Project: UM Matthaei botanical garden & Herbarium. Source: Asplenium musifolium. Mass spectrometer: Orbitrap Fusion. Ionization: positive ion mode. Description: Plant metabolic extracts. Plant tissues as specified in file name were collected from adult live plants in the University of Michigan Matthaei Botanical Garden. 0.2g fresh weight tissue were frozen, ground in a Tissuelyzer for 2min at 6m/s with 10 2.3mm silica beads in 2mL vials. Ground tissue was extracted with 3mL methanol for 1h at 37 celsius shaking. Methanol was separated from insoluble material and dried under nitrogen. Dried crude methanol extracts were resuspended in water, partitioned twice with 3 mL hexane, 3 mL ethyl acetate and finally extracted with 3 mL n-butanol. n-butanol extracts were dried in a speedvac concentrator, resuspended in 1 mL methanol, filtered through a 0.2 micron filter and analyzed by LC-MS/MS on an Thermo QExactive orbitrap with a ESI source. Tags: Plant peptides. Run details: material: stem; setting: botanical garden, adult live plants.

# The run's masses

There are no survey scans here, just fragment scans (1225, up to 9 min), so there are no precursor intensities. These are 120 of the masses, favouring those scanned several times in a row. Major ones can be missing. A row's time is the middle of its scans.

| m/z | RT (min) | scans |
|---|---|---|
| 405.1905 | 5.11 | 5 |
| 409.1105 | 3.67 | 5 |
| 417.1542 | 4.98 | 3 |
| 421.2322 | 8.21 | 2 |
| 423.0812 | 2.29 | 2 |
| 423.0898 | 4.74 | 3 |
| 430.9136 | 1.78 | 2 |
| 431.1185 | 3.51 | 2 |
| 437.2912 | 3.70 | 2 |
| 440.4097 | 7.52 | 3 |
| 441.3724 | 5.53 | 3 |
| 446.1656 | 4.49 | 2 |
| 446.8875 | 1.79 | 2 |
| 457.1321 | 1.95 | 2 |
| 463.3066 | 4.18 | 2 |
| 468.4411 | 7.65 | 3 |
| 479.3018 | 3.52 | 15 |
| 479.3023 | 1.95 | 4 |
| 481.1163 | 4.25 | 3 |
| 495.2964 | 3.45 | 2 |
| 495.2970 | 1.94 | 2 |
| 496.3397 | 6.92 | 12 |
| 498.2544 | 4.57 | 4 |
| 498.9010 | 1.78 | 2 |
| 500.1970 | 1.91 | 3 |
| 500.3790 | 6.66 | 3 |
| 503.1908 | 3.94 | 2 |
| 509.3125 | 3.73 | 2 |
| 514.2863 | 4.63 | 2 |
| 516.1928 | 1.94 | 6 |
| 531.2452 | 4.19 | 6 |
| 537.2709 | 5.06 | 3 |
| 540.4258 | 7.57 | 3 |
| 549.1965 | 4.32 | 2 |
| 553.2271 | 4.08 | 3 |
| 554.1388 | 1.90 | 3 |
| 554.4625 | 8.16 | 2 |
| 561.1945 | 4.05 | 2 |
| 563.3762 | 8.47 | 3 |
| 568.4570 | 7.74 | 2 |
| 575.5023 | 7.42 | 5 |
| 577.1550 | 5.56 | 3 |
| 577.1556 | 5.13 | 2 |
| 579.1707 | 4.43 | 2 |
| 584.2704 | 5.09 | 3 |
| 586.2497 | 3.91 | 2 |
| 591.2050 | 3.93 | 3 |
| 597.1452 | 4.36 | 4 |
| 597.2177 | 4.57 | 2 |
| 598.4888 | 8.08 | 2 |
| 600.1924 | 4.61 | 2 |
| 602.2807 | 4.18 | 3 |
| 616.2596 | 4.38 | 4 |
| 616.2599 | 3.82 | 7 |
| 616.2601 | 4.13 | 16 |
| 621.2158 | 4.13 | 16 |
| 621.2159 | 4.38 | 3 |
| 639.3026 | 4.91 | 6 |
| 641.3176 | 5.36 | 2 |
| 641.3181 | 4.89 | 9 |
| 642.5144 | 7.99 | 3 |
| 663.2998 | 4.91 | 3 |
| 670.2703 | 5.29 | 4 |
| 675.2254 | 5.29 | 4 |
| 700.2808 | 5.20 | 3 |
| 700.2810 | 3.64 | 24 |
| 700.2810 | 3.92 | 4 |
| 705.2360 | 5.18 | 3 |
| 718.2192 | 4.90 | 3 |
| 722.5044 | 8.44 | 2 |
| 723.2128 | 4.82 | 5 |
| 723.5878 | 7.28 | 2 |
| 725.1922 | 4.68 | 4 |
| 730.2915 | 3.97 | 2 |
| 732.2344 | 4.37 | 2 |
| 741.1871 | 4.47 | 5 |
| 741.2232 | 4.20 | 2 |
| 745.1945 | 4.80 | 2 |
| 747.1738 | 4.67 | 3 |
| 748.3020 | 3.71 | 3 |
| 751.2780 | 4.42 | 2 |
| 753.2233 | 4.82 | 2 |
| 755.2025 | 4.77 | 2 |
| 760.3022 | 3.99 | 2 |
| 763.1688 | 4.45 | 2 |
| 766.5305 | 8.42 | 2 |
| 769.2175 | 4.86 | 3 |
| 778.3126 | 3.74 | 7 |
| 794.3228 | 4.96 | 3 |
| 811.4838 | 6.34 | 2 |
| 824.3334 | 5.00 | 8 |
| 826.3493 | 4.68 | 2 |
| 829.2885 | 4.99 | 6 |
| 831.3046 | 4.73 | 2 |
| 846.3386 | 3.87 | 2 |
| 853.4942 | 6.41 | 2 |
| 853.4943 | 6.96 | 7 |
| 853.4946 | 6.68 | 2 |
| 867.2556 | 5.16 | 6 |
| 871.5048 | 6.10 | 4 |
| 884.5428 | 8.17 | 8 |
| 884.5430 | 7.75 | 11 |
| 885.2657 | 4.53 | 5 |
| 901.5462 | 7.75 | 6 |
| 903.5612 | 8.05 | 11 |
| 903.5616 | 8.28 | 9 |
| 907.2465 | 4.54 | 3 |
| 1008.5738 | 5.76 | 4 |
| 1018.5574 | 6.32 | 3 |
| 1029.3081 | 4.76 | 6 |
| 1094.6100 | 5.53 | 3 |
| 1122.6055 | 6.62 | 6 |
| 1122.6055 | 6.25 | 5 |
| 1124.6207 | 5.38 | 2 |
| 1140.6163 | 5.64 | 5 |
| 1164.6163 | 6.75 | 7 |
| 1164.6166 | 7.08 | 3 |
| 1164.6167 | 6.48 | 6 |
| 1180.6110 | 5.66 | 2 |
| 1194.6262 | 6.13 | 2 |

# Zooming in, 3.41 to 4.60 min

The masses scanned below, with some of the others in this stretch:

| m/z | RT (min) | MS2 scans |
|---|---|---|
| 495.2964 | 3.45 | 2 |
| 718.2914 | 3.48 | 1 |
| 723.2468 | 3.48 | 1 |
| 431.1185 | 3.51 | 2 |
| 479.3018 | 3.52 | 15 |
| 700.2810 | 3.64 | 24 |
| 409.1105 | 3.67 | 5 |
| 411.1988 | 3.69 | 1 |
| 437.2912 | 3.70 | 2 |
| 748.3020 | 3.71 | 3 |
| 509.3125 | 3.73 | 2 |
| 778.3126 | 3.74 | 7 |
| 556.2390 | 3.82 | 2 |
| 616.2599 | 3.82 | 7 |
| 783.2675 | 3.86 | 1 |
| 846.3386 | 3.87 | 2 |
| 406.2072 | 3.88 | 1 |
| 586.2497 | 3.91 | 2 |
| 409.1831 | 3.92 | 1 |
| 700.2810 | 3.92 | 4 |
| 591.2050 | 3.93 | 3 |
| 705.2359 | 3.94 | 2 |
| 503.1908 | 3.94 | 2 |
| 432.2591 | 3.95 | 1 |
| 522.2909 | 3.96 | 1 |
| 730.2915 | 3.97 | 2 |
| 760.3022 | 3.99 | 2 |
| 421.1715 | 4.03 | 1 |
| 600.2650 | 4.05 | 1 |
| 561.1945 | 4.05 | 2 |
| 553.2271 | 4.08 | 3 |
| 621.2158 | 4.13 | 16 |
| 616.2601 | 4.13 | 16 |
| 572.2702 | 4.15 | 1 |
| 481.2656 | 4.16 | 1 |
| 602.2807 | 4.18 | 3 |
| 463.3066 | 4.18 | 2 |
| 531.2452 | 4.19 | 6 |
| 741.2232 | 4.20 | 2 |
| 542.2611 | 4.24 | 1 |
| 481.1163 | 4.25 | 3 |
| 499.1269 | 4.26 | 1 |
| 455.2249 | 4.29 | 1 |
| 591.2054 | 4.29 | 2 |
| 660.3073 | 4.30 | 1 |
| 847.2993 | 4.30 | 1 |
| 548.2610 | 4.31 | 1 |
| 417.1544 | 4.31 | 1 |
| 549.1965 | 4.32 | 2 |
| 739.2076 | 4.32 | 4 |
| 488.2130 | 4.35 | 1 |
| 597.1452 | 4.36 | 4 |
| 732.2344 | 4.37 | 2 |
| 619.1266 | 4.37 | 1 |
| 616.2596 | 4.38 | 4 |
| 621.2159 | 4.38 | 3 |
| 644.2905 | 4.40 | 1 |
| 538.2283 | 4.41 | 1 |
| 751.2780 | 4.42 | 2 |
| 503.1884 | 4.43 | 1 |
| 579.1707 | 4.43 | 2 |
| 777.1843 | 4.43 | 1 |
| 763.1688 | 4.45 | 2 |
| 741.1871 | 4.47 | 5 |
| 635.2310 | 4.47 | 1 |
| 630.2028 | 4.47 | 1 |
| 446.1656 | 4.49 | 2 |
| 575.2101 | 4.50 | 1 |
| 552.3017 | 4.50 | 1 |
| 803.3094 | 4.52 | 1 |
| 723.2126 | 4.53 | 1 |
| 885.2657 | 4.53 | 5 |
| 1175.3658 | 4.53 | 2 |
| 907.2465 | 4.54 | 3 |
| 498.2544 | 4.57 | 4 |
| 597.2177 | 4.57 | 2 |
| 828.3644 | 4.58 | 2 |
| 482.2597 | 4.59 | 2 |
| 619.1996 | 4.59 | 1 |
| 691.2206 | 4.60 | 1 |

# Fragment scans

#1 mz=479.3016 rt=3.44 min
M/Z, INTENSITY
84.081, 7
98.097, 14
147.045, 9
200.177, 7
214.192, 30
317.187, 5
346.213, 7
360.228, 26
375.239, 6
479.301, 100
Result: C28H39N4O3+; most likely C28H38N4O3 as [M+H]+. No structure assigned. (p = 0.97).
Fragment ions:
  479.301 = C28H39N4O3+ precursor
  375.239 = C20H31N4O3+
  360.228 = C20H30N3O3+
  346.213 = C19H28N3O3+
  317.187 = C18H25N2O3+
  214.192 = C11H24N3O+
  200.177 = C10H22N3O+
  147.045 = C9H7O2+
  98.097 = C6H12N+
  84.081 = C5H10N+
Chance of each structure for C28H38N4O3 [M+H]+:
  O=C1CC(c2ccccc2)NCCCNCCCCN(C(=O)C=Cc2ccc(O)cc2)CCCN1 (in silico) 0.16
  O=C1CC(c2ccccc2)NCCCNCCCCN(C(=O)C=Cc2cccc(O)c2)CCCN1 (in silico) 0.03
  something else 0.81

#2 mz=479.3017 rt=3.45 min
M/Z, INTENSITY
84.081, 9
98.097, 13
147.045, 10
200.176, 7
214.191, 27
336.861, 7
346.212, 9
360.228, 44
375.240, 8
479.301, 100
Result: C28H39N4O3+; most likely C28H38N4O3 as [M+H]+. No structure assigned. (p = 0.95).
Fragment ions:
  479.301 = C28H39N4O3+ precursor
  375.240 = C20H31N4O3+
  360.228 = C20H30N3O3+
  346.212 = C19H28N3O3+
  214.191 = C11H24N3O+
  200.176 = C10H22N3O+
  147.045 = C9H7O2+
  98.097 = C6H12N+
  84.081 = C5H10N+
Chance of each structure for C28H38N4O3 [M+H]+:
  O=C1CC(c2ccccc2)NCCCNCCCCN(C(=O)C=Cc2ccc(O)cc2)CCCN1 (in silico) 0.16
  O=C1CC(c2ccccc2)NCCCNCCCCN(C(=O)C=Cc2cccc(O)c2)CCCN1 (in silico) 0.03
  something else 0.81

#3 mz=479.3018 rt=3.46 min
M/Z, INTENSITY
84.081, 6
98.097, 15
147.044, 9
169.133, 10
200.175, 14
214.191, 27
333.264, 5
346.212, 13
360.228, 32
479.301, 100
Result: C28H39N4O3+; most likely C28H38N4O3 as [M+H]+. No structure assigned. (p = 0.98).
Fragment ions:
  479.301 = C28H39N4O3+ precursor
  360.228 = C20H30N3O3+
  346.212 = C19H28N3O3+
  333.264 = C19H33N4O+
  214.191 = C11H24N3O+
  200.175 = C10H22N3O+
  169.133 = C9H17N2O+
  147.044 = C9H7O2+
  98.097 = C6H12N+
  84.081 = C5H10N+
Chance of each structure for C28H38N4O3 [M+H]+:
  O=C1CC(c2ccccc2)NCCCNCCCCN(C(=O)C=Cc2ccc(O)cc2)CCCN1 (in silico) 0.16
  O=C1CC(c2ccccc2)NCCCNCCCCN(C(=O)C=Cc2cccc(O)c2)CCCN1 (in silico) 0.03
  something else 0.81

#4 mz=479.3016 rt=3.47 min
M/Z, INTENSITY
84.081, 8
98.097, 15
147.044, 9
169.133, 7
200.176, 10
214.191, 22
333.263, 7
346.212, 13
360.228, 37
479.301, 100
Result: C28H39N4O3+; most likely C28H38N4O3 as [M+H]+. No structure assigned. (p = 0.98).
Fragment ions:
  479.301 = C28H39N4O3+ precursor
  360.228 = C20H30N3O3+
  346.212 = C19H28N3O3+
  214.191 = C11H24N3O+
  200.176 = C10H22N3O+
  169.133 = C9H17N2O+
  147.044 = C9H7O2+
  98.097 = C6H12N+
  84.081 = C5H10N+
Chance of each structure for C28H38N4O3 [M+H]+:
  O=C1CC(c2ccccc2)NCCCNCCCCN(C(=O)C=Cc2ccc(O)cc2)CCCN1 (in silico) 0.16
  O=C1CC(c2ccccc2)NCCCNCCCCN(C(=O)C=Cc2cccc(O)c2)CCCN1 (in silico) 0.03
  something else 0.81

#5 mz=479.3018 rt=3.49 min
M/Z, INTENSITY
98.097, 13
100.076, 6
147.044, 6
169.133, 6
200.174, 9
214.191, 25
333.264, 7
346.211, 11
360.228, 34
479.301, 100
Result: C28H39N4O3+; most likely C28H38N4O3 as [M+H]+. No structure assigned. (p = 0.98).
Fragment ions:
  479.301 = C28H39N4O3+ precursor
  360.228 = C20H30N3O3+
  346.211 = C19H28N3O3+
  333.264 = C19H33N4O+
  214.191 = C11H24N3O+
  169.133 = C9H17N2O+
  147.044 = C9H7O2+
  100.076 = C5H10NO+
  98.097 = C6H12N+
Chance of each structure for C28H38N4O3 [M+H]+:
  O=C1CC(c2ccccc2)NCCCNCCCCN(C(=O)C=Cc2ccc(O)cc2)CCCN1 (in silico) 0.16
  O=C1CC(c2ccccc2)NCCCNCCCCN(C(=O)C=Cc2cccc(O)c2)CCCN1 (in silico) 0.03
  something else 0.81

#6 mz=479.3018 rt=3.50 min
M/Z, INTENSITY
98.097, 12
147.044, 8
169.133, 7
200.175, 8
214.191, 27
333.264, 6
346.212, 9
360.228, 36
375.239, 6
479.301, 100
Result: C28H39N4O3+; most likely C28H38N4O3 as [M+H]+. No structure assigned. (p = 0.99).
Fragment ions:
  479.301 = C28H39N4O3+ precursor
  375.239 = C20H31N4O3+
  360.228 = C20H30N3O3+
  346.212 = C19H28N3O3+
  333.264 = C19H33N4O+
  214.191 = C11H24N3O+
  200.175 = C10H22N3O+
  169.133 = C9H17N2O+
  147.044 = C9H7O2+
  98.097 = C6H12N+
Chance of each structure for C28H38N4O3 [M+H]+:
  O=C1CC(c2ccccc2)NCCCNCCCCN(C(=O)C=Cc2ccc(O)cc2)CCCN1 (in silico) 0.16
  O=C1CC(c2ccccc2)NCCCNCCCCN(C(=O)C=Cc2cccc(O)c2)CCCN1 (in silico) 0.03
  something else 0.81

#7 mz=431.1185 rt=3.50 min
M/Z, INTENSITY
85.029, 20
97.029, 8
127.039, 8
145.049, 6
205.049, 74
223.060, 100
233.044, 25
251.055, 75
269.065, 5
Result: The ion is C18H23O12+. (p = 0.99).
Fragment ions:
  269.065 = C12H13O7+
  251.055 = C12H11O6+
  233.044 = C12H9O5+
  223.060 = C11H11O5+
  205.049 = C11H9O4+
  145.049 = C6H9O4+
  127.039 = C6H7O3+
  97.029 = C5H5O2+
  85.029 = C4H5O2+

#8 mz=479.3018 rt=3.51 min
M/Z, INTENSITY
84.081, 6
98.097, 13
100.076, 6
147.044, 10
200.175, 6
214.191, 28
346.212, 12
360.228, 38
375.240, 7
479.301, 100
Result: C28H39N4O3+; most likely C28H38N4O3 as [M+H]+. No structure assigned. (p = 0.98).
Fragment ions:
  479.301 = C28H39N4O3+ precursor
  375.240 = C20H31N4O3+
  360.228 = C20H30N3O3+
  346.212 = C19H28N3O3+
  214.191 = C11H24N3O+
  200.175 = C10H22N3O+
  147.044 = C9H7O2+
  100.076 = C5H10NO+
  98.097 = C6H12N+
  84.081 = C5H10N+
Chance of each structure for C28H38N4O3 [M+H]+:
  O=C1CC(c2ccccc2)NCCCNCCCCN(C(=O)C=Cc2ccc(O)cc2)CCCN1 (in silico) 0.16
  O=C1CC(c2ccccc2)NCCCNCCCCN(C(=O)C=Cc2cccc(O)c2)CCCN1 (in silico) 0.03
  something else 0.81

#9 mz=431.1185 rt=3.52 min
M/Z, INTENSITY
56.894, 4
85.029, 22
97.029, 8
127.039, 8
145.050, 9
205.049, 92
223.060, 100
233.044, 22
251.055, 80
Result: The ion is C18H23O12+. (p = 0.99).
Fragment ions:
  251.055 = C12H11O6+
  233.044 = C12H9O5+
  223.060 = C11H11O5+
  205.049 = C11H9O4+
  145.050 = C6H9O4+
  127.039 = C6H7O3+
  97.029 = C5H5O2+
  85.029 = C4H5O2+

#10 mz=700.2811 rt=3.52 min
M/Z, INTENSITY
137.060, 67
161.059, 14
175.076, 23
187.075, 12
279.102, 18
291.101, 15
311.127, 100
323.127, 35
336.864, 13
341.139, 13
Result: Tentatively COc1cc(C2Oc3c(OC)cc(C=CCOC4OC(CO)C(O)C(O)C4O)cc3C2CO)ccc1OC1OC(CO)C(O)C(O)C1O or a related isomer (C32H42O16, [M+NH4]+). (p = 0.53).
Fragment ions:
  341.139 = C20H21O5+
  323.127 = C20H19O4+
  311.127 = C19H19O4+
  291.101 = C19H15O3+
  279.102 = C18H15O3+
  187.075 = C12H11O2+
  175.076 = C11H11O2+
  161.059 = C10H9O2+
  137.060 = C8H9O2+

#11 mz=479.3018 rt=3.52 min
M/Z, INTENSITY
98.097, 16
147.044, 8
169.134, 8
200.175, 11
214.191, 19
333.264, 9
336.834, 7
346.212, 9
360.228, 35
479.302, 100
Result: C28H39N4O3+; most likely C28H38N4O3 as [M+H]+. No structure assigned. (p = 0.97).
Fragment ions:
  479.302 = C28H39N4O3+ precursor
  360.228 = C20H30N3O3+
  346.212 = C19H28N3O3+
  333.264 = C19H33N4O+
  214.191 = C11H24N3O+
  200.175 = C10H22N3O+
  169.134 = C9H17N2O+
  147.044 = C9H7O2+
  98.097 = C6H12N+
Chance of each structure for C28H38N4O3 [M+H]+:
  O=C1CC(c2ccccc2)NCCCNCCCCN(C(=O)C=Cc2ccc(O)cc2)CCCN1 (in silico) 0.16
  O=C1CC(c2ccccc2)NCCCNCCCCN(C(=O)C=Cc2cccc(O)c2)CCCN1 (in silico) 0.03
  something else 0.81

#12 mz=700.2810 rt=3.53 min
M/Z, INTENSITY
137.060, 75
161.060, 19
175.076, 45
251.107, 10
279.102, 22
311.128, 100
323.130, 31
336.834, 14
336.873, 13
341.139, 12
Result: The ion is C32H46NO16+. (p = 1.00).
Fragment ions:
  341.139 = C20H21O5+
  323.130 = C23H17NO+•
  311.128 = C19H19O4+
  279.102 = C18H15O3+
  251.107 = C17H15O2+
  175.076 = C11H11O2+
  161.060 = C10H9O2+
  137.060 = C8H9O2+

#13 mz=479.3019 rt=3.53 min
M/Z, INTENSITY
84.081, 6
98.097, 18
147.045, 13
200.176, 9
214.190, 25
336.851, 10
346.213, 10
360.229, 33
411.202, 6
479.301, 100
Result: C28H39N4O3+; most likely C28H38N4O3 as [M+H]+. No structure assigned. (p = 0.93).
Fragment ions:
  479.301 = C28H39N4O3+ precursor
  360.229 = C20H30N3O3+
  346.213 = C19H28N3O3+
  200.176 = C10H22N3O+
  147.045 = C9H7O2+
  98.097 = C6H12N+
  84.081 = C5H10N+
Chance of each structure for C28H38N4O3 [M+H]+:
  O=C1CC(c2ccccc2)NCCCNCCCCN(C(=O)C=Cc2ccc(O)cc2)CCCN1 (in silico) 0.16
  O=C1CC(c2ccccc2)NCCCNCCCCN(C(=O)C=Cc2cccc(O)c2)CCCN1 (in silico) 0.03
  something else 0.81

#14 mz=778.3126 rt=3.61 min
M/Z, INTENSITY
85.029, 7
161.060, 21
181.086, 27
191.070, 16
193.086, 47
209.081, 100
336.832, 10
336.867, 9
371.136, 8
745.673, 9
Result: C34H52NO19+; most likely C34H48O19 as [M+NH4]+. No structure assigned. (p = 0.96).
Fragment ions:
  209.081 = C11H13O4+
  193.086 = C11H13O3+
  191.070 = C11H11O3+
  181.086 = C10H13O3+
  161.060 = C10H9O2+
  85.029 = C4H5O2+

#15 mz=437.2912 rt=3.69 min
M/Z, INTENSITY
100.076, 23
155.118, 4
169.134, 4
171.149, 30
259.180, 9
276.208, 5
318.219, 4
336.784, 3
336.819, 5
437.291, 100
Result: Tentative composition C26H37N4O2+. (p = 0.79).
Fragment ions:
  437.291 = C26H37N4O2+ precursor
  318.219 = C18H28N3O2+
  276.208 = C16H26N3O+
  259.180 = C16H23N2O+
  171.149 = C9H19N2O+
  169.134 = C9H17N2O+
  155.118 = C8H15N2O+
  100.076 = C5H10NO+

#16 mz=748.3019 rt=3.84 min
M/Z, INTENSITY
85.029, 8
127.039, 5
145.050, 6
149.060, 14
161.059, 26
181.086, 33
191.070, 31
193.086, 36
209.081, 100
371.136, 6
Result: C33H50NO18+; most likely C33H46O18 as [M+NH4]+. No structure assigned. (p = 0.99).
Fragment ions:
  209.081 = C11H13O4+
  193.086 = C11H13O3+
  191.070 = C11H11O3+
  181.086 = C10H13O3+
  161.059 = C10H9O2+
  149.060 = C9H9O2+
  145.050 = C6H9O4+
  127.039 = C6H7O3+
  85.029 = C4H5O2+

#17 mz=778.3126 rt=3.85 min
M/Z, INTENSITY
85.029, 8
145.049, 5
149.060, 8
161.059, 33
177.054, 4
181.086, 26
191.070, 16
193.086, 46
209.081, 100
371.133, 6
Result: C34H52NO19+; most likely C34H48O19 as [M+NH4]+. No structure assigned. (p = 0.98).
Fragment ions:
  371.133 = C17H23O9+
  209.081 = C11H13O4+
  193.086 = C11H13O3+
  191.070 = C11H11O3+
  181.086 = C10H13O3+
  177.054 = C10H9O3+
  161.059 = C10H9O2+
  149.060 = C9H9O2+
  145.049 = C6H9O4+
  85.029 = C4H5O2+

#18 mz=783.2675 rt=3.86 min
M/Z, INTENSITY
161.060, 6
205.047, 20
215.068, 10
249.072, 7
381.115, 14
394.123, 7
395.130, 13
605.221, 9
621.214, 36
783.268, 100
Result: C34H48NaO19+; most likely C34H48O19 as [M+Na]+. No structure assigned. A better scan would help confirm this. (p = 0.87).
Fragment ions:
  783.268 = C34H48NaO19+ precursor
  621.214 = C28H38NaO14+
  395.130 = C17H24NaO9+
  394.123 = C17H23NaO9+•
  381.115 = C16H22NaO9+
  249.072 = C11H14NaO5+
  215.068 = C11H12NaO3+
  205.047 = C9H10NaO4+
  161.060 = C10H9O2+
Chance of each structure for C34H48O19 [M+Na]+:
  COc1cc(C(OC2OC(CO)C(O)C(O)C2O)C(CO)Oc2c(OC)cc(C=CCOC3OC(CO)C(O)C(O)C3O)cc2OC)cc(OC)c1O 0.10
  something else 0.90

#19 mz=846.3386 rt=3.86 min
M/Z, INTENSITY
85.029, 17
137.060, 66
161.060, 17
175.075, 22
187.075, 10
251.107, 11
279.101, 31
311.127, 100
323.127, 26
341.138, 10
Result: C38H56NO20+; most likely C38H52O20 as [M+NH4]+. No structure assigned. (p = 0.97).
Fragment ions:
  341.138 = C20H21O5+
  323.127 = C20H19O4+
  311.127 = C19H19O4+
  279.101 = C18H15O3+
  251.107 = C17H15O2+
  187.075 = C12H11O2+
  175.075 = C11H11O2+
  161.060 = C10H9O2+
  137.060 = C8H9O2+
  85.029 = C4H5O2+

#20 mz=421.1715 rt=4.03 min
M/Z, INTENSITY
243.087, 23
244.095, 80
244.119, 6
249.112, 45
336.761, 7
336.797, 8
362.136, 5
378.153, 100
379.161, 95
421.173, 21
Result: C19H25N4O7+; most likely C19H24N4O7 as [M+H]+. No structure assigned. (p = 0.90).
Fragment ions:
  421.173 = C19H25N4O7+ precursor
  379.161 = C17H23N4O6+
  378.153 = C17H22N4O6+•
  249.112 = C14H17O4+
  244.119 = C11H18NO5+
Chance of each structure for C19H24N4O7 [M+H]+:
  CC(=O)N1c2cc(C)c(C)cc2N(CC(O)C(O)C(O)CO)c2[nH]c(=O)[nH]c(=O)c21 (in silico) 0.20
  something else 0.80

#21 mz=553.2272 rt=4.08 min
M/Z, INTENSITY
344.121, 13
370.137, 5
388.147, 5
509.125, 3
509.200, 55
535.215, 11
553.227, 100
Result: C26H34N4NaO8+; most likely C26H34N4O8 as [M+Na]+. No structure assigned. (p = 0.97).
Fragment ions:
  553.227 = C26H34N4NaO8+ precursor
  535.215 = C26H32N4NaO7+
  509.200 = C24H30N4NaO7+
  388.147 = C17H23N3NaO6+
  370.137 = C17H21N3NaO5+
  344.121 = C15H19N3NaO5+

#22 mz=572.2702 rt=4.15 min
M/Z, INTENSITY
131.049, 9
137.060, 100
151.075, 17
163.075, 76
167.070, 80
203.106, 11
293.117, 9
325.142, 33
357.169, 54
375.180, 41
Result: C27H42NO12+; most likely C27H38O12 as [M+NH4]+. No structure assigned. (p = 1.00).
Fragment ions:
  375.180 = C21H27O6+
  293.117 = C19H17O3+
  203.106 = C13H15O2+
  167.070 = C9H11O3+
  163.075 = C10H11O2+
  151.075 = C9H11O2+
  137.060 = C8H9O2+
  131.049 = C9H7O+
Chance of each structure for C27H38O12 [M+NH4]+:
  COc1cc(CC(COC2OC(CO)C(O)C(O)C2O)C(CO)Cc2cc(OC)c(O)c(OC)c2)ccc1O (in silico) 0.11
  COc1cc(CC(CO)C(COC2OC(CO)C(O)C(O)C2O)Cc2cc(OC)c(O)c(OC)c2)ccc1O (in silico) 0.06
  something else 0.83

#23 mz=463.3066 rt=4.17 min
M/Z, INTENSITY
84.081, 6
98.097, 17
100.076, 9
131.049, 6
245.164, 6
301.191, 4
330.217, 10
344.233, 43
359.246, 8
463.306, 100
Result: Tentatively O=C1CC(c2ccccc2)NCCCNCCCCN(C(=O)C=Cc2ccccc2)CCCN1 or a related isomer (C28H38N4O2, [M+H]+). (p = 0.52).
Fragment ions:
  463.306 = C28H39N4O2+ precursor
  359.246 = C20H31N4O2+
  344.233 = C20H30N3O2+
  330.217 = C19H28N3O2+
  301.191 = C18H25N2O2+
  245.164 = C15H21N2O+
  131.049 = C9H7O+
  100.076 = C5H10NO+
  98.097 = C6H12N+
  84.081 = C5H10N+
Chance of each structure for C28H38N4O2 [M+H]+:
  O=C1CC(c2ccccc2)NCCCNCCCCN(C(=O)C=Cc2ccccc2)CCCN1 0.35
  something else 0.65

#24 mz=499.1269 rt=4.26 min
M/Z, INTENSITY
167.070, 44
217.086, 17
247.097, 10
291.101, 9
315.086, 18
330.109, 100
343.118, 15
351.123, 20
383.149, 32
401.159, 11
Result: The ion is C22H27O11S+. Another ion of the same compound would help confirm this. (p = 0.92).
Fragment ions:
  401.159 = C22H25O7+
  351.123 = C21H19O5+
  343.118 = C19H19O6+
  330.109 = C18H18O6+•
  315.086 = C17H15O6+
  291.101 = C19H15O3+
  247.097 = C14H15O4+
  217.086 = C13H13O3+
  167.070 = C9H11O3+

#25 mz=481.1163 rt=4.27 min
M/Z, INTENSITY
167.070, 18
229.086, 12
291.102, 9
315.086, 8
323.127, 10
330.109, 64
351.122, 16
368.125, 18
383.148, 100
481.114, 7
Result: The ion is C22H25O10S+. A better scan would help confirm this. (p = 0.94).
Fragment ions:
  481.114 = C22H25O10S+ precursor
  383.148 = C22H23O6+
  368.125 = C21H20O6+•
  351.122 = C21H19O5+
  330.109 = C18H18O6+•
  323.127 = C20H19O4+
  315.086 = C17H15O6+
  291.102 = C19H15O3+
  229.086 = C14H13O3+
  167.070 = C9H11O3+

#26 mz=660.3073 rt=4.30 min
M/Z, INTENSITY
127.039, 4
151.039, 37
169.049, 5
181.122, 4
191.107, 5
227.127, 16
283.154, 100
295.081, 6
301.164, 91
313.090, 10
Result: C27H50NO17+; most likely C27H46O17 as [M+NH4]+. No structure assigned. (p = 0.93).
Fragment ions:
  313.090 = C14H17O8+
  301.164 = C15H25O6+
  295.081 = C14H15O7+
  283.154 = C15H23O5+
  227.127 = C12H19O4+
  191.107 = C12H15O2+
  181.122 = C11H17O2+
  169.049 = C8H9O4+
  151.039 = C8H7O3+
  127.039 = C6H7O3+

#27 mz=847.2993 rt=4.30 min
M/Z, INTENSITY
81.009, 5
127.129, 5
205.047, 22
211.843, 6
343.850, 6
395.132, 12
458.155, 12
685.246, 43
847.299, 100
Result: Tentative composition C36H51N2O21+. Another ion of the same compound would help confirm this. (p = 0.52).
Fragment ions:
  847.299 = C36H51N2O21+ precursor
  685.246 = C30H41N2O16+
  458.155 = C34H20NO+
  395.132 = C14H23N2O11+
  81.009 = C3HN2O+

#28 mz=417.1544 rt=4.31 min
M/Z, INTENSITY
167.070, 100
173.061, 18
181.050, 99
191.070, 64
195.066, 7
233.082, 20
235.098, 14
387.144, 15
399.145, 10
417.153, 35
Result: The ion is C22H25O8+. (p = 1.00).
Fragment ions:
  417.153 = C22H25O8+ precursor
  399.145 = C22H23O7+
  387.144 = C21H23O7+
  233.082 = C13H13O4+
  195.066 = C10H11O4+
  191.070 = C11H11O3+
  181.050 = C9H9O4+
  173.061 = C11H9O2+
  167.070 = C9H11O3+

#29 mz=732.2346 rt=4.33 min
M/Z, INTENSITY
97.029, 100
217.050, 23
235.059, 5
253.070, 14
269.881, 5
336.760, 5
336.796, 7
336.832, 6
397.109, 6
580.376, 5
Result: C31H42NO19+; most likely C31H38O19 as [M+NH4]+. No structure assigned. (p = 0.96). Class: Organooxygen compounds.
Fragment ions:
  253.070 = C12H13O6+
  235.059 = C12H11O5+
  217.050 = C12H9O4+
  97.029 = C5H5O2+

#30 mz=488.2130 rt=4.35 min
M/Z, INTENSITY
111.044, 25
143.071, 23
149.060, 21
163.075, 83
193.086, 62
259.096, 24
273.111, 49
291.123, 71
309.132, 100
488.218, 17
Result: C22H34NO11+; most likely C22H30O11 as [M+NH4]+. No structure assigned. (p = 0.99).
Fragment ions:
  488.218 = C22H34NO11+ precursor
  309.132 = C16H21O6+
  291.123 = C16H19O5+
  259.096 = C15H15O4+
  193.086 = C11H13O3+
  163.075 = C10H11O2+
  149.060 = C9H9O2+
  143.071 = C7H11O3+
  111.044 = C6H7O2+

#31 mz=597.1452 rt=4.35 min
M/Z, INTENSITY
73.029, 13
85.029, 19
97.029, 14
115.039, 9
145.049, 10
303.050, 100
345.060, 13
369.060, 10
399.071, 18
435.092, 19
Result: The ion is C26H29O16+. (p = 1.00). Class: Flavonoids.
Fragment ions:
  435.092 = C20H19O11+
  399.071 = C20H15O9+
  369.060 = C19H13O8+
  345.060 = C17H13O8+
  303.050 = C15H11O7+
  145.049 = C6H9O4+
  115.039 = C5H7O3+
  97.029 = C5H5O2+
  85.029 = C4H5O2+
  73.029 = C3H5O2+

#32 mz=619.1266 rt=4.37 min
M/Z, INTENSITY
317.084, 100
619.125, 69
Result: Tentatively Quercetin 3-sambubioside, O=c1c(OC2OC(CO)C(O)C(O)C2OC2OCC(O)C(O)C2O)c(-c2ccc(O)c(O)c2)oc2cc(O)cc(O)c12 or a related isomer (C26H28O16, [M+Na]+). (p = 0.52).
Fragment ions:
  619.125 = C26H28NaO16+ precursor
  317.084 = C11H18NaO9+
Chance of each structure for C26H28O16 [M+Na]+:
  Quercetin 3-sambubioside, O=c1c(OC2OC(CO)C(O)C(O)C2OC2OCC(O)C(O)C2O)c(-c2ccc(O)c(O)c2)oc2cc(O)cc(O)c12 0.29
  Quercetin-3-O-vicianoside, O=c1c(OC2OC(COC3OCC(O)C(O)C3O)C(O)C(O)C2O)c(-c2ccc(O)c(O)c2)oc2cc(O)cc(O)c12 0.05
  something else 0.66

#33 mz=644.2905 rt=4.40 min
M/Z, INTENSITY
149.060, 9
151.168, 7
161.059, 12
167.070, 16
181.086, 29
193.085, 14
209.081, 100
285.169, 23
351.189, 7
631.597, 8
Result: C30H46NO14+; most likely C30H42O14 as [M+NH4]+. No structure assigned. (p = 0.92).
Fragment ions:
  285.169 = C15H25O5+
  209.081 = C11H13O4+
  193.085 = C11H13O3+
  181.086 = C10H13O3+
  167.070 = C9H11O3+
  161.059 = C10H9O2+
  149.060 = C9H9O2+

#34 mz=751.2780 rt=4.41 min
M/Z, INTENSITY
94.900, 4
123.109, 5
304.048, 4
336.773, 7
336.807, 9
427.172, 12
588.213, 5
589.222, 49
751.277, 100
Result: Tentative composition C34H48NaO17+. A better scan would help confirm this.

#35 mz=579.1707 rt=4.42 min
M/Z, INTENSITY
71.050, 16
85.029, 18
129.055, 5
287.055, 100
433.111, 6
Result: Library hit: Kaempferitrin; C27H30O14; [M+H]+; CC1OC(Oc2cc(O)c3c(=O)c(OC4OC(C)C(O)C(O)C4O)c(-c4ccc(O)cc4)oc3c2)C(O)C(O)C1O. Stereochemistry is not determined.
Fragment ions:
  433.111 = C21H21O10+
  287.055 = C15H11O6+
  129.055 = C6H9O3+
  85.029 = C4H5O2+
  71.050 = C4H7O+

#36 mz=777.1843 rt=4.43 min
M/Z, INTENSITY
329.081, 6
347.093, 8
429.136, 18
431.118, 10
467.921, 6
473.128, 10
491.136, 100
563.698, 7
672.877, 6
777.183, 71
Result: C33H38NaO20+; most likely C33H38O20 as [M+Na]+. No structure assigned. (p = 0.70).
Fragment ions:
  777.183 = C33H38NaO20+ precursor
  429.136 = C17H26NaO11+
  329.081 = C21H13O4+

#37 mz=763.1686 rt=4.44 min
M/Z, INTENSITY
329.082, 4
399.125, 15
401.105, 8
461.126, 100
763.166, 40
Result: C32H36NaO20+; most likely C32H36O20 as [M+Na]+. No structure assigned. (p = 0.96). Class: Flavonoids.
Fragment ions:
  763.166 = C32H36NaO20+ precursor
  461.126 = C17H26NaO13+
  401.105 = C15H22NaO11+
  399.125 = C16H24NaO10+
  329.082 = C21H13O4+
Chance of each structure for C32H36O20 [M+Na]+:
  CC(O)(CC(=O)O)CC(=O)OCC1OC(Oc2c(-c3ccc(O)c(O)c3)oc3cc(O)cc(O)c3c2=O)C(OC2OCC(O)(CO)C2O)C(O)C1O (in silico) 0.10
  something else 0.90

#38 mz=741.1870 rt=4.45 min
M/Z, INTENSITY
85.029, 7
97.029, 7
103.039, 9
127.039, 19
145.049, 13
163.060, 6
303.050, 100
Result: Comes out with scan 37, and the two masses fit one molecule, C32H36O20, as [M+Na]+ there and [M+H]+ here. The ion is then C32H37O20+.
Fragment ions:
  303.050 = C15H11O7+
  163.060 = C6H11O5+
  145.049 = C6H9O4+
  127.039 = C6H7O3+
  103.039 = C4H7O3+
  97.029 = C5H5O2+
  85.029 = C4H5O2+

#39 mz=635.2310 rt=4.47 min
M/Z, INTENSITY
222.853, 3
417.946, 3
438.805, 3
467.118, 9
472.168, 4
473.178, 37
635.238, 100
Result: Precursor loses C6H10O5 to 473.178. Formula candidates: C35H39O9S+, score 0.39; C29H40NaO14+, score 0.38. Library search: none.

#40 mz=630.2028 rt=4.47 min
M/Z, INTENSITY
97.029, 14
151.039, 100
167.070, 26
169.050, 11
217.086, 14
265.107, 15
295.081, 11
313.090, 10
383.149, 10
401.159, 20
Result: C27H36NO16+; most likely C27H32O16 as [M+NH4]+. No structure assigned. (p = 0.99).
Fragment ions:
  401.159 = C22H25O7+
  383.149 = C22H23O6+
  295.081 = C14H15O7+
  265.107 = C14H17O5+
  217.086 = C13H13O3+
  169.050 = C8H9O4+
  167.070 = C9H11O3+
  151.039 = C8H7O3+
  97.029 = C5H5O2+
Chance of each structure for C27H32O16 [M+NH4]+:
  COc1cc(C(=O)OCC2(O)COC(OC3C(Oc4ccc(C(=O)O)cc4OC)OC(CO)C(O)C3O)C2O)ccc1O 0.09
  COc1cc(C(=O)OCC2OC(Oc3ccc(C(=O)O)cc3OC)C(OC3OCC(O)(CO)C3O)C(O)C2O)ccc1O (in silico) 0.04
  something else 0.87

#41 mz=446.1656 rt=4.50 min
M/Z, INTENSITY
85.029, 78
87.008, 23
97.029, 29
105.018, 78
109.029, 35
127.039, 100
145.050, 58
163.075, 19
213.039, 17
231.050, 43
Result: C19H28NO11+; most likely C19H24O11 as [M+NH4]+. No structure assigned. (p = 0.95).
Fragment ions:
  231.050 = C9H11O7+
  213.039 = C9H9O6+
  163.075 = C10H11O2+
  145.050 = C6H9O4+
  127.039 = C6H7O3+
  109.029 = C6H5O2+
  105.018 = C3H5O4+
  97.029 = C5H5O2+
  87.008 = C3H3O3+
  85.029 = C4H5O2+
Chance of each structure for C19H24O11 [M+NH4]+:
  C=CCc1cc(OC)c(O)c(OC2OC(COC(=O)CC(=O)O)C(O)C(O)C2O)c1 (in silico) 0.11
  something else 0.89

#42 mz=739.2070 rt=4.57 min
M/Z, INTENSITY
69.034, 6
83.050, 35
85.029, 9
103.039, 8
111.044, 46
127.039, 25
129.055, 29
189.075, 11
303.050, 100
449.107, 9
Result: C33H39O19+; most likely C33H38O19 as [M+H]+. No structure assigned. (p = 0.98).
Fragment ions:
  449.107 = C21H21O11+
  303.050 = C15H11O7+
  189.075 = C8H13O5+
  129.055 = C6H9O3+
  127.039 = C6H7O3+
  111.044 = C6H7O2+
  103.039 = C4H7O3+
  85.029 = C4H5O2+
  83.050 = C5H7O+
  69.034 = C4H5O+

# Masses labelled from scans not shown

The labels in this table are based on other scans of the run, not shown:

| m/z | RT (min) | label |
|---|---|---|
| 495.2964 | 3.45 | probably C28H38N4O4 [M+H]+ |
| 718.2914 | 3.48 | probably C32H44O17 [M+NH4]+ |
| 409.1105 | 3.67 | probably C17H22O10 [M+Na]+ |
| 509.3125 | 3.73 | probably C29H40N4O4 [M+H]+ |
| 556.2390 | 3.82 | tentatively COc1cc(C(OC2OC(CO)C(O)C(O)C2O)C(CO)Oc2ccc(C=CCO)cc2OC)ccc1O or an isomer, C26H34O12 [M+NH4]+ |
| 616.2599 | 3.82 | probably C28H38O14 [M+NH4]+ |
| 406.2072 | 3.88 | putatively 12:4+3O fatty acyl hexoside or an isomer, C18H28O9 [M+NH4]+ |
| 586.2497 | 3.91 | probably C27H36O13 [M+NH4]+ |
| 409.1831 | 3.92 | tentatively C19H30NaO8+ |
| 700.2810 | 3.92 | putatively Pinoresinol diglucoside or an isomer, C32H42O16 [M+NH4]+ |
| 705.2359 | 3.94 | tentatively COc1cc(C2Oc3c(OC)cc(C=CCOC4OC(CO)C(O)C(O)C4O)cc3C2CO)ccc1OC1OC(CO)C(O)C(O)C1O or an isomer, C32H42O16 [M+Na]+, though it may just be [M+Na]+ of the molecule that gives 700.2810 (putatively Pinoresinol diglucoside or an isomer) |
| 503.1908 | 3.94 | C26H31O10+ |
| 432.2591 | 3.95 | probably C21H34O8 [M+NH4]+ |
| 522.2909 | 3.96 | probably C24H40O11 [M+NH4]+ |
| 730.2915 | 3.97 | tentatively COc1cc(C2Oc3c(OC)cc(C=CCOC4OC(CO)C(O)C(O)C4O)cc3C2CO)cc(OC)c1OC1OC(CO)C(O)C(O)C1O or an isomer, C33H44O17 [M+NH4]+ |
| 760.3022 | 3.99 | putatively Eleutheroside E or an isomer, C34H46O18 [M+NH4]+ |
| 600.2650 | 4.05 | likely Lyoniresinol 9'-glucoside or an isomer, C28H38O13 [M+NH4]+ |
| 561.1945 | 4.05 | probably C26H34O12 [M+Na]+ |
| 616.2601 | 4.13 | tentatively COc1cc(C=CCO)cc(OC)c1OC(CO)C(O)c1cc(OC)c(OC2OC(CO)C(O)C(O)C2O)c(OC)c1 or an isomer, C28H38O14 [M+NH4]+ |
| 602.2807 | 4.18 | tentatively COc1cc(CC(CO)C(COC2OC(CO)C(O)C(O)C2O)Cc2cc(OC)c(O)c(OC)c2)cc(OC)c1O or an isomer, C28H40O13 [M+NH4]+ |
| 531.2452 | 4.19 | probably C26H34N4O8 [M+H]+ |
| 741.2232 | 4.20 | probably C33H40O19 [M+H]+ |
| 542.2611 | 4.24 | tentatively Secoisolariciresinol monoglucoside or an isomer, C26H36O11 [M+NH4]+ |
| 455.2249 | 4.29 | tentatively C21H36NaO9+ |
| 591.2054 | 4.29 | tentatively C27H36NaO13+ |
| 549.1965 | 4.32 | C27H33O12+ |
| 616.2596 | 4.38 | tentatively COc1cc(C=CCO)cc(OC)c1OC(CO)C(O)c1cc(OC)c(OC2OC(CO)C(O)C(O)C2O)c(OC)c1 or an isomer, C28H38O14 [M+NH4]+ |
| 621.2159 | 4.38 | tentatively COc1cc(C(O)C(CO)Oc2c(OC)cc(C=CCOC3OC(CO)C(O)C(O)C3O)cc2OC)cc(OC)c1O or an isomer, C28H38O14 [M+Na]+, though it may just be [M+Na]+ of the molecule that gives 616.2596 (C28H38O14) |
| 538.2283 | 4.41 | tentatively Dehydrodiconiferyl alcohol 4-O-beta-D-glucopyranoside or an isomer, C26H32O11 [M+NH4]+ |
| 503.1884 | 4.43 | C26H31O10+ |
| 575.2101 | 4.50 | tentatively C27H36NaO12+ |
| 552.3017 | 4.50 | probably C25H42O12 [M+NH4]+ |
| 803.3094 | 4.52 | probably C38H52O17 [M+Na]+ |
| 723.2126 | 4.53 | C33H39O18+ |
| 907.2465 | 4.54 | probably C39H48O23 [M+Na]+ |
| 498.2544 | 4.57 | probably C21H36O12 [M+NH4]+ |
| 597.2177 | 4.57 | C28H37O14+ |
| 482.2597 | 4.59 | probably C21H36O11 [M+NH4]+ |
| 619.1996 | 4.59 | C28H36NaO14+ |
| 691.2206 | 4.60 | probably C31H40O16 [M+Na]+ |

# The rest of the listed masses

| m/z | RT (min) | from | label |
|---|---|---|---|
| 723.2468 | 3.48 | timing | probably [M+Na]+ of the molecule that gives 718.2914 (C32H44O17) |
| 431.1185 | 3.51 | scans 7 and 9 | C18H23O12+ |
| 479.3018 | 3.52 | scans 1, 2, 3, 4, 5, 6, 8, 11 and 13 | probably C28H38N4O3 [M+H]+ |
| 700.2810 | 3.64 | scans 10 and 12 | tentatively COc1cc(C2Oc3c(OC)cc(C=CCOC4OC(CO)C(O)C(O)C4O)cc3C2CO)ccc1OC1OC(CO)C(O)C(O)C1O or an isomer, C32H42O16 [M+NH4]+ |
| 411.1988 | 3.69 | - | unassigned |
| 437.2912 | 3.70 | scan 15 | tentatively C26H37N4O2+ |
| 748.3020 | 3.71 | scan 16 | probably C33H46O18 [M+NH4]+ |
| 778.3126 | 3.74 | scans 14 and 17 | probably C34H48O19 [M+NH4]+ |
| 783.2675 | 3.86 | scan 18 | probably C34H48O19 [M+Na]+ |
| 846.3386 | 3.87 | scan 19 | probably C38H52O20 [M+NH4]+ |
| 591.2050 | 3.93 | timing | probably [M+Na]+ of the molecule that gives 586.2497 (C27H36O13) |
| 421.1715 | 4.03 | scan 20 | probably C19H24N4O7 [M+H]+ |
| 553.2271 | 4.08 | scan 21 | probably C26H34N4O8 [M+Na]+ |
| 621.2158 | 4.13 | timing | probably [M+Na]+ of the molecule that gives 616.2601 (C28H38O14) |
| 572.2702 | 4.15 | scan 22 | probably C27H38O12 [M+NH4]+ |
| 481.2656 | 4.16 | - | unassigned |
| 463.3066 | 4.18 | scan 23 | tentatively O=C1CC(c2ccccc2)NCCCNCCCCN(C(=O)C=Cc2ccccc2)CCCN1 or an isomer, C28H38N4O2 [M+H]+ |
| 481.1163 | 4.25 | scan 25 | probably C22H25O10S+ |
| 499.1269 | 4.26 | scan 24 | probably C22H27O11S+ |
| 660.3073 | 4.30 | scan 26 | probably C27H46O17 [M+NH4]+ |
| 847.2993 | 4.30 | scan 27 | tentatively C36H51N2O21+ |
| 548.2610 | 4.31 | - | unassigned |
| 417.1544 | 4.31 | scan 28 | C22H25O8+ |
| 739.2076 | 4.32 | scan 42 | probably C33H38O19 [M+H]+ |
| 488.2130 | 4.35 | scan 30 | probably C22H30O11 [M+NH4]+ |
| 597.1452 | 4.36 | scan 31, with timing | probably [M+H]+ of the molecule that gives 619.1266 (tentatively Quercetin 3-sambubioside or an isomer) |
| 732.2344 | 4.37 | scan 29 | probably C31H38O19 [M+NH4]+ |
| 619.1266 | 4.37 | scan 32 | tentatively Quercetin 3-sambubioside or an isomer, C26H28O16 [M+Na]+ |
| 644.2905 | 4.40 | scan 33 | probably C30H42O14 [M+NH4]+ |
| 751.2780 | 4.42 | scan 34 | tentatively C34H48NaO17+ |
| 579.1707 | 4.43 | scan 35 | putatively Kaempferitrin or an isomer, C27H30O14 [M+H]+ |
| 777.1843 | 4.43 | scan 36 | probably C33H38O20 [M+Na]+ |
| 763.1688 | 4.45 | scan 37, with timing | probably [M+Na]+ of the molecule that gives 741.1871 (C32H36O20) |
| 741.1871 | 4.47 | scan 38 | probably C32H36O20 [M+H]+ |
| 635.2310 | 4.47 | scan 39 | unassigned |
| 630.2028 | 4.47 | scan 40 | probably C27H32O16 [M+NH4]+ |
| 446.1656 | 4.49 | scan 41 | probably C19H24O11 [M+NH4]+ |
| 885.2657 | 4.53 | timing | probably [M+H]+ of the molecule that gives 907.2465 (C39H48O23) |
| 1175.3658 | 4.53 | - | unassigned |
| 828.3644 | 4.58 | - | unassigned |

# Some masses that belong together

- At 3.48 min, 2 masses probably come from one molecule, C32H44O17: 718.2914 [M+NH4]+ and 723.2468 [M+Na]+.
- At 3.91 min, 2 masses probably come from one molecule, C27H36O13: 586.2497 [M+NH4]+ and 591.2050 [M+Na]+.
- At 4.13 min, 2 masses probably come from one molecule, tentatively COc1cc(C=CCO)cc(OC)c1OC(CO)C(O)c1cc(OC)c(OC2OC(CO)C(O)C(O)C2O)c(OC)c1 or an isomer (C28H38O14): 616.2601 [M+NH4]+ and 621.2158 [M+Na]+.
- At 4.37 min, 2 masses probably come from one molecule, tentatively Quercetin 3-sambubioside or an isomer (C26H28O16): 619.1266 [M+Na]+ and 597.1452 [M+H]+.
- At 4.47 min, 2 masses probably come from one molecule, C32H36O20: 741.1871 [M+H]+ and 763.1688 [M+Na]+.
- At 4.54 min, 2 masses probably come from one molecule, C39H48O23: 907.2465 [M+Na]+ and 885.2657 [M+H]+.